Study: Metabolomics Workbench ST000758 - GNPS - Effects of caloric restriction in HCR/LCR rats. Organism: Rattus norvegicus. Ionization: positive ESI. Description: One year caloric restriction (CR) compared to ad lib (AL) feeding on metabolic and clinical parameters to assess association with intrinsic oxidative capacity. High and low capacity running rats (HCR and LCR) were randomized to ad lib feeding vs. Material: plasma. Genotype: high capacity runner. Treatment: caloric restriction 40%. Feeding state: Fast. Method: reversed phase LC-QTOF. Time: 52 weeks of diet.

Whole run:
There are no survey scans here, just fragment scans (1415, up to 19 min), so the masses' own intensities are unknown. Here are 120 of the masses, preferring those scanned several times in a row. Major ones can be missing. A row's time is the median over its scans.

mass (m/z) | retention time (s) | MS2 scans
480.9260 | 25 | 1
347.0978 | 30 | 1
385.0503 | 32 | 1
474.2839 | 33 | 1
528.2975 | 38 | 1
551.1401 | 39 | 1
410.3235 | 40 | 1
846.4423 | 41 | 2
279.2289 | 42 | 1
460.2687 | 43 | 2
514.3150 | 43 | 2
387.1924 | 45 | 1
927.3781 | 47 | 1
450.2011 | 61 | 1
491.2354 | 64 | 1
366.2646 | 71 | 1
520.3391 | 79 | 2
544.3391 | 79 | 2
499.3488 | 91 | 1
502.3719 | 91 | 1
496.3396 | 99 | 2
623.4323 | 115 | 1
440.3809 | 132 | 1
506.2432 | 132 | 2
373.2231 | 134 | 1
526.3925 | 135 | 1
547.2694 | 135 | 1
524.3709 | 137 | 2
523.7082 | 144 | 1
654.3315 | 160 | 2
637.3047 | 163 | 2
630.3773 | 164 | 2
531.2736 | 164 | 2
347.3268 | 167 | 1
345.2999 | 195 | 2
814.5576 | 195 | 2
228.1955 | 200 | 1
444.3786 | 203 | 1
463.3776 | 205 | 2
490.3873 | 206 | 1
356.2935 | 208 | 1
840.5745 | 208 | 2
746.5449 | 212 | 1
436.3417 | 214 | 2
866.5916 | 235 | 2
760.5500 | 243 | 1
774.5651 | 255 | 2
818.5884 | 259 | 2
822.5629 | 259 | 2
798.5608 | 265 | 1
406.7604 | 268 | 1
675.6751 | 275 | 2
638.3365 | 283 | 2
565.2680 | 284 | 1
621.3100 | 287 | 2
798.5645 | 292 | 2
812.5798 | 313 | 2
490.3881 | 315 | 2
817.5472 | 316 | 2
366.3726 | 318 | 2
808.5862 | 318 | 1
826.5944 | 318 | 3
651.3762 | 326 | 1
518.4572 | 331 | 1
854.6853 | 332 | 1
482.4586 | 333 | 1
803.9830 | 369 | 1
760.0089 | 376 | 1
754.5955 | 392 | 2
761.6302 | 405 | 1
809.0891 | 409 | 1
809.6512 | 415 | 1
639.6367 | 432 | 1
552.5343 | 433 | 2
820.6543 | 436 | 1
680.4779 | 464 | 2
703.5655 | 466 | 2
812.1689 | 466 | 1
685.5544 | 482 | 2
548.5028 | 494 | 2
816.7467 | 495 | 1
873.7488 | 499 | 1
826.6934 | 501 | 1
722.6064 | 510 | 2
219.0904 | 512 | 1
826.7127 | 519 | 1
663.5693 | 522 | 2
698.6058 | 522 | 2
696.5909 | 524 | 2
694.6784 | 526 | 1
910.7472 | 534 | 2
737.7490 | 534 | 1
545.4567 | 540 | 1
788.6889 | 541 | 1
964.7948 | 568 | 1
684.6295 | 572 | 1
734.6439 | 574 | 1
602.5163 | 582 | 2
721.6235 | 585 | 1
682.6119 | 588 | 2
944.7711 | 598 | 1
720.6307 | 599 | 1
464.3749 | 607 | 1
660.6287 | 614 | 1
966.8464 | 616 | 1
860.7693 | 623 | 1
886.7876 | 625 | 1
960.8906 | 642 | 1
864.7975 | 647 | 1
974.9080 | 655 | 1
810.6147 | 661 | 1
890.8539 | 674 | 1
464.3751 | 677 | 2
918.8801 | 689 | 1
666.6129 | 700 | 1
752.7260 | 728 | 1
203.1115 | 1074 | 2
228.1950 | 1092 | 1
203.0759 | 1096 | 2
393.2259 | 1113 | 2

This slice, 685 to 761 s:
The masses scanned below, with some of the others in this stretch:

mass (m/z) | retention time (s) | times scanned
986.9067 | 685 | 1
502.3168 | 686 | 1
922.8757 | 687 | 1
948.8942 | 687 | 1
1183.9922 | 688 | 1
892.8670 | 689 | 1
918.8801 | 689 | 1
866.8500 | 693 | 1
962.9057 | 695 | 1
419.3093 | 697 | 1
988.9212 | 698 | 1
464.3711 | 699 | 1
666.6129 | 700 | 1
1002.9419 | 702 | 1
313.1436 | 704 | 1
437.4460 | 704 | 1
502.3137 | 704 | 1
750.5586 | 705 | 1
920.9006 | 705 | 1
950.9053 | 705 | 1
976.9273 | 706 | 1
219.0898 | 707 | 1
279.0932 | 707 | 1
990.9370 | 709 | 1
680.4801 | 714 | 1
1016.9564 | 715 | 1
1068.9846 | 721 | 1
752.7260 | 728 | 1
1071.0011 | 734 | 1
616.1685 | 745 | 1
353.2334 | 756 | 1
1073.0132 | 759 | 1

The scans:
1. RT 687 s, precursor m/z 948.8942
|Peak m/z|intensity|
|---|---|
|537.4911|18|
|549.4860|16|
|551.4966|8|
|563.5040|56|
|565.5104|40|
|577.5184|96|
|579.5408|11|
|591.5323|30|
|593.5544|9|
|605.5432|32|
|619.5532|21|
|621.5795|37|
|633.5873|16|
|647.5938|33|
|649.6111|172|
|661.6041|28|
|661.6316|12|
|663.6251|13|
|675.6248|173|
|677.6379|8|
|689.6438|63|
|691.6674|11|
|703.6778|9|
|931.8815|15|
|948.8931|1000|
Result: The ion is C60H118NO6+. Confidence 1.00. Class: Glycerolipids.
Fragment ions:
  m/z 537.4911 C34H65O4+
  m/z 549.4860 C35H65O4+
  m/z 563.5040 C36H67O4+
  m/z 577.5184 C37H69O4+
  m/z 591.5323 C38H71O4+
  m/z 593.5544 C38H73O4+
  m/z 619.5532 C39H73NO4+•
  m/z 621.5795 C40H77O4+
  m/z 647.5938 C42H79O4+
  m/z 649.6111 C42H81O4+
  m/z 661.6041 C42H79NO4+•
  m/z 663.6251 C43H83O4+
  m/z 675.6248 C44H83O4+
  m/z 689.6438 C45H85O4+
  m/z 948.8931 precursor

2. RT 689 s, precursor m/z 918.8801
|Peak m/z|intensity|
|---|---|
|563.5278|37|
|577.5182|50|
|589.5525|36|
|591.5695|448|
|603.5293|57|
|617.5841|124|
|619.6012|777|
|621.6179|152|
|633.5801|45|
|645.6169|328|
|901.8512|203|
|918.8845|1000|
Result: Ion formula probably C59H116NO5+. Confidence 0.54.
Fragment ions:
  m/z 577.5182 C37H69O4+
  m/z 589.5525 C39H73O3+
  m/z 591.5695 C39H75O3+
  m/z 617.5841 C41H77O3+
  m/z 619.6012 C41H79O3+
  m/z 621.6179 C41H81O3+
  m/z 633.5801 C41H77O4+
  m/z 645.6169 C43H81O3+
  m/z 918.8845 precursor

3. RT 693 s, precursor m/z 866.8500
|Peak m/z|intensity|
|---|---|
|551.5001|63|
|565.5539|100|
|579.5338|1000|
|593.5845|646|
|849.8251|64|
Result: Ion formula probably C55H112NO5+. This scan alone may not settle the call.

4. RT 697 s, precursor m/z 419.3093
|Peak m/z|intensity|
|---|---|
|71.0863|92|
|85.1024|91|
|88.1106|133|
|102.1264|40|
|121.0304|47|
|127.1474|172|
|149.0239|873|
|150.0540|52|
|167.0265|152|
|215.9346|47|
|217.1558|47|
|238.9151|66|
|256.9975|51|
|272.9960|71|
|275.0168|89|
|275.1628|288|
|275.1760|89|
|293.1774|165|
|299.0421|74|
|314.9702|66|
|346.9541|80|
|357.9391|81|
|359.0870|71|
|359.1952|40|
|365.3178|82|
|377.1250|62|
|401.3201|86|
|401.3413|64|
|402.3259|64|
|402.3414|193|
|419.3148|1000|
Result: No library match. No formula scored well. Low-mass fragments fit 127.1474 C9H19+, 85.1024 C6H13+, 71.0863 C5H11+.

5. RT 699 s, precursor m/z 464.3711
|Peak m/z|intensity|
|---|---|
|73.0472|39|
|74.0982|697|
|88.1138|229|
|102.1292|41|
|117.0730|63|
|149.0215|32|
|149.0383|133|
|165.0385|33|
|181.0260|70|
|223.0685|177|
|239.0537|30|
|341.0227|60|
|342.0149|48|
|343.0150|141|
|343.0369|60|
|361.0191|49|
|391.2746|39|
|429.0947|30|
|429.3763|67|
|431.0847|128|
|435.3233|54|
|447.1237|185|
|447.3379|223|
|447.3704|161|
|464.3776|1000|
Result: Ion formula probably C28H50NO4+. This scan alone may not settle the call.

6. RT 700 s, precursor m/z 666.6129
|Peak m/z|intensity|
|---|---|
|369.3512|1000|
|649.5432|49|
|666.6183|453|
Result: Likely formula C45H76O2 ([M+NH4]+, ion C45H80NO2+). Confidence 0.96. Class: Steroids and steroid derivatives.
Fragment ions:
  m/z 369.3512 C27H45+
  m/z 666.6183 precursor

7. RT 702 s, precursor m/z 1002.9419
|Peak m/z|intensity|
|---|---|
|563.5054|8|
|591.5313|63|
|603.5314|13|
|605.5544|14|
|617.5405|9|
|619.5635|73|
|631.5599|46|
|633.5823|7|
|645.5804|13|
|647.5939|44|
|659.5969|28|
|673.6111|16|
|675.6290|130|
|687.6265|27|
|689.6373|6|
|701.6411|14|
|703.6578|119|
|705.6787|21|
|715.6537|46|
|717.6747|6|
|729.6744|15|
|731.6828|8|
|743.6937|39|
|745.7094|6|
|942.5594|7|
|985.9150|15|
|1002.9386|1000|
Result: Lipid: TG 61:2 (C64H120O6, [M+NH4]+). Only the total of carbons and double bonds is known.
Fragment ions:
  m/z 563.5054 C36H67O4+
  m/z 591.5313 C38H71O4+
  m/z 603.5314 C39H71O4+
  m/z 605.5544 C39H73O4+
  m/z 619.5635 C40H75O4+
  m/z 633.5823 C41H77O4+
  m/z 645.5804 C42H77O4+
  m/z 647.5939 C42H79O4+
  m/z 659.5969 C43H79O4+
  m/z 673.6111 C44H81O4+
  m/z 675.6290 C44H83O4+
  m/z 687.6265 C45H83O4+
  m/z 701.6411 C46H85O4+
  m/z 703.6578 C46H87O4+
  m/z 705.6787 C46H89O4+
  m/z 717.6747 C47H89O4+
  m/z 729.6744 C48H89O4+
  m/z 743.6937 C49H91O4+
  m/z 745.7094 C49H93O4+
  m/z 985.9150 C64H121O6+ (loss of NH3)
  m/z 1002.9386 precursor

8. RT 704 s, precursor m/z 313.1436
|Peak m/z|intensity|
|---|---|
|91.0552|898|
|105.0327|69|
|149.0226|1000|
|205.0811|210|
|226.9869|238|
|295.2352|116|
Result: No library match. Ranked ion formulas (unconfirmed): C19H21O4+ 0.80. If right, neutral C19H20O4, [M+H]+. Under C19H21O4+: fragments: 149.0226 C8H5O3+, 105.0327 C7H5O+, 91.0552 C7H7+.

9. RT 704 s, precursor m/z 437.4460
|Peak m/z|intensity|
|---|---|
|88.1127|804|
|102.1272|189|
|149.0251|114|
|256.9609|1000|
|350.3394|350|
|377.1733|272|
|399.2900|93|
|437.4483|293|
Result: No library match. No formula scored well. Low-mass fragments fit 102.1272 C6H16N+, 88.1127 C5H14N+.

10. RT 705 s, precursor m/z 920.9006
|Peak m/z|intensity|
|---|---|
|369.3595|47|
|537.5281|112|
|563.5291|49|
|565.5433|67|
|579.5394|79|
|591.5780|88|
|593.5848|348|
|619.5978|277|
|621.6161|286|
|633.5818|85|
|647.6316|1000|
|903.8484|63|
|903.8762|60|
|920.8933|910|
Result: Level 3: C59H114O5 | [M+NH4]+ | TG O-56:1 or isomer. (ether triacylglycerol).
Fragment ions:
  m/z 593.5848 C39H77O3+
  m/z 647.6316 C43H83O3+
  m/z 920.8933 precursor

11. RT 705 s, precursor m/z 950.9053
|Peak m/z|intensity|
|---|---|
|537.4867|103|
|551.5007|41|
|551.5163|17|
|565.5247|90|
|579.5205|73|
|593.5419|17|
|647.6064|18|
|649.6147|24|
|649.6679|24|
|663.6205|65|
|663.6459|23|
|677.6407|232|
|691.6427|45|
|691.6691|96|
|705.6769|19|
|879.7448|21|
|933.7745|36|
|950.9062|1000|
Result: The ion is C60H120NO6+. Confidence 1.00. Class: Glycerolipids.
Fragment ions:
  m/z 537.4867 C34H65O4+
  m/z 551.5007 C35H67O4+
  m/z 649.6147 C42H81O4+
  m/z 677.6407 C44H85O4+
  m/z 705.6769 C46H89O4+
  m/z 950.9062 precursor

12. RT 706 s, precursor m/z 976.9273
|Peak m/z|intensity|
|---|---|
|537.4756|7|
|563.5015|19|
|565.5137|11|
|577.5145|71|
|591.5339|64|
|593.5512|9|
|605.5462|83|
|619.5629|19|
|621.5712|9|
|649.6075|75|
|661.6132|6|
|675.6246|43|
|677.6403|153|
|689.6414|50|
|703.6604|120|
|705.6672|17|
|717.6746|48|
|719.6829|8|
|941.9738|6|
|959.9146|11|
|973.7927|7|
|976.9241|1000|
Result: [M+NH4]+ of TG 59:1, C62H118O6 (rule-based lipid annotation).
Fragment ions:
  m/z 563.5015 C36H67O4+
  m/z 591.5339 C38H71O4+
  m/z 593.5512 C38H73O4+
  m/z 619.5629 C40H75O4+
  m/z 661.6132 C43H81O4+
  m/z 675.6246 C44H83O4+
  m/z 677.6403 C44H85O4+
  m/z 689.6414 C45H85O4+
  m/z 703.6604 C46H87O4+
  m/z 717.6746 C47H89O4+
  m/z 976.9241 precursor

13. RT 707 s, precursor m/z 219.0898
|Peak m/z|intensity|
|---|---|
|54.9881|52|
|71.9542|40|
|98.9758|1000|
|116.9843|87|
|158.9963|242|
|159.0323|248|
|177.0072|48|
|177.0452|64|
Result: Likely metal adduct ion. Confidence 0.71.

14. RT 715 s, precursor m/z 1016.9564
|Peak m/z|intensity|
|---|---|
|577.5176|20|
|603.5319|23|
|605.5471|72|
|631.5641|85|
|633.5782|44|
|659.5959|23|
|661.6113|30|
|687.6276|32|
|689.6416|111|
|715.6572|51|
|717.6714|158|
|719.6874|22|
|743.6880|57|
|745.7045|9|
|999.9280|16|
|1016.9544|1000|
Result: [M+NH4]+ of TG 62:2, C65H122O6 (rule-based lipid annotation).
Fragment ions:
  m/z 577.5176 C37H69O4+
  m/z 603.5319 C39H71O4+
  m/z 605.5471 C39H73O4+
  m/z 631.5641 C41H75O4+
  m/z 633.5782 C41H77O4+
  m/z 659.5959 C43H79O4+
  m/z 661.6113 C43H81O4+
  m/z 687.6276 C45H83O4+
  m/z 689.6416 C45H85O4+
  m/z 715.6572 C47H87O4+
  m/z 717.6714 C47H89O4+
  m/z 719.6874 C47H91O4+
  m/z 743.6880 C49H91O4+
  m/z 745.7045 C49H93O4+
  m/z 999.9280 C65H123O6+ (loss of NH3)
  m/z 1016.9544 precursor

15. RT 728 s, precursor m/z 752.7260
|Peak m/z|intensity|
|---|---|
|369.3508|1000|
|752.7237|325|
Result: Lipid: CE 24:1 (C51H90O2, [M+NH4]+).
Fragment ions:
  m/z 369.3508 C27H45+
  m/z 752.7237 precursor

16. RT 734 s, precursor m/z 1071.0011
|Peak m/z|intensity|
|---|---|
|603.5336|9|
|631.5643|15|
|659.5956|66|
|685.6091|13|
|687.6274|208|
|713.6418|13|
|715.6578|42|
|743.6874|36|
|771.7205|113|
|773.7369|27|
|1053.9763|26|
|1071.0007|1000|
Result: Ion formula probably C69H132NO6+.
Fragment ions:
  m/z 603.5336 C39H71O4+
  m/z 631.5643 C41H75O4+
  m/z 659.5956 C43H79O4+
  m/z 685.6091 C45H81O4+
  m/z 687.6274 C45H83O4+
  m/z 713.6418 C47H85O4+
  m/z 715.6578 C47H87O4+
  m/z 743.6874 C49H91O4+
  m/z 771.7205 C51H95O4+
  m/z 773.7369 C51H97O4+
  m/z 1053.9763 C69H129O6+ (loss of NH3)
  m/z 1071.0007 precursor

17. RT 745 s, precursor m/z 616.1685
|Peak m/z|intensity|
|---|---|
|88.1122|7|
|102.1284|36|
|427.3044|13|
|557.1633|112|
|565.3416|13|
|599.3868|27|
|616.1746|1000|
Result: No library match. Ranked ion formulas (unconfirmed): C29H30NO14+ 0.09. Low-mass fragments fit 102.1284 C6H16N+, 88.1122 C5H14N+.

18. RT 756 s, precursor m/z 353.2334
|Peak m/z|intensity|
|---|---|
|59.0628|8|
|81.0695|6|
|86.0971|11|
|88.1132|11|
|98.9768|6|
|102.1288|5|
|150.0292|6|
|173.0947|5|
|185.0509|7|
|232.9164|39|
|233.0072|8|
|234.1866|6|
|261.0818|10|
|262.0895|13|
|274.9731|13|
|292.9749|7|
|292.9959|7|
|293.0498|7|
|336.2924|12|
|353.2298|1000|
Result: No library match. No formula scored well. Low-mass fragments fit 102.1288 C6H16N+, 88.1132 C5H14N+, 86.0971 C5H12N+, 81.0695 C6H9+. Often a marker: 86.0971 (leucine or isoleucine immonium); isomers are possible.

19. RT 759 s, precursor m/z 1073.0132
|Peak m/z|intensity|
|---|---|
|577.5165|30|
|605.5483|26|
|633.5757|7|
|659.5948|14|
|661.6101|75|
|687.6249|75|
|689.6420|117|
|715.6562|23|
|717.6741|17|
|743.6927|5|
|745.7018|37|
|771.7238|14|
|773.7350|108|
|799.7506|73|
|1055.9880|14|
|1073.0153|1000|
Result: Ion formula probably C69H134NO6+.
Fragment ions:
  m/z 605.5483 C39H73O4+
  m/z 659.5948 C43H79O4+
  m/z 661.6101 C43H81O4+
  m/z 687.6249 C45H83O4+
  m/z 689.6420 C45H85O4+
  m/z 715.6562 C47H87O4+
  m/z 717.6741 C47H89O4+
  m/z 743.6927 C49H91O4+
  m/z 771.7238 C51H95O4+
  m/z 773.7350 C51H97O4+
  m/z 799.7506 C53H99O4+
  m/z 1055.9880 C69H131O6+ (loss of NH3)
  m/z 1073.0153 precursor

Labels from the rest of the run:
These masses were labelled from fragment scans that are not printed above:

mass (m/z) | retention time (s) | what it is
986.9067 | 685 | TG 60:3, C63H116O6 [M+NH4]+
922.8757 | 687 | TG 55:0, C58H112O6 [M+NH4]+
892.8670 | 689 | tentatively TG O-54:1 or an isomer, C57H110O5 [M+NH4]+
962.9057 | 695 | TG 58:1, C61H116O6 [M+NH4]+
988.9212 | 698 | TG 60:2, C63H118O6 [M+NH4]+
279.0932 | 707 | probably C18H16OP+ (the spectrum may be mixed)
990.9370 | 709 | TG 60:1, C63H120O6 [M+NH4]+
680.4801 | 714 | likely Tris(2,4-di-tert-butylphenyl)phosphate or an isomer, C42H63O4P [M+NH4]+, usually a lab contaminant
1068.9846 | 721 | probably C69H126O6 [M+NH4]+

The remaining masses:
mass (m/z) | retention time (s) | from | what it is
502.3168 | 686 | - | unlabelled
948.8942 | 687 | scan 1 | C60H118NO6+
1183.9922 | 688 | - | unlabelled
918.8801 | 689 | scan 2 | tentatively C59H116NO5+
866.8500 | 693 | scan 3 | tentatively C55H112NO5+
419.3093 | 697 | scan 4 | unlabelled
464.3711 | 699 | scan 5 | tentatively C28H50NO4+
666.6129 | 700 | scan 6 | probably C45H76O2 [M+NH4]+
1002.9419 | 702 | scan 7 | TG 61:2, C64H120O6 [M+NH4]+
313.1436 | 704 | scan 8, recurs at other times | unlabelled (perhaps background, or a peak's tail)
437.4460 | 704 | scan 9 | unlabelled
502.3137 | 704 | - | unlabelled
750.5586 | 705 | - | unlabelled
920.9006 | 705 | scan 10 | tentatively TG O-56:1 or an isomer, C59H114O5 [M+NH4]+
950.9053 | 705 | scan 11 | C60H120NO6+
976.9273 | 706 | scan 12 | TG 59:1, C62H118O6 [M+NH4]+
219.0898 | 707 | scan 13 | probably a metal adduct ion
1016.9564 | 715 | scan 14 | TG 62:2, C65H122O6 [M+NH4]+
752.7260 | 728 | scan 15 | CE 24:1, C51H90O2 [M+NH4]+
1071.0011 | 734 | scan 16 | tentatively C69H132NO6+
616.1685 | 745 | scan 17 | unlabelled
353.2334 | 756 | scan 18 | unlabelled
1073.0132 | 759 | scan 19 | tentatively C69H134NO6+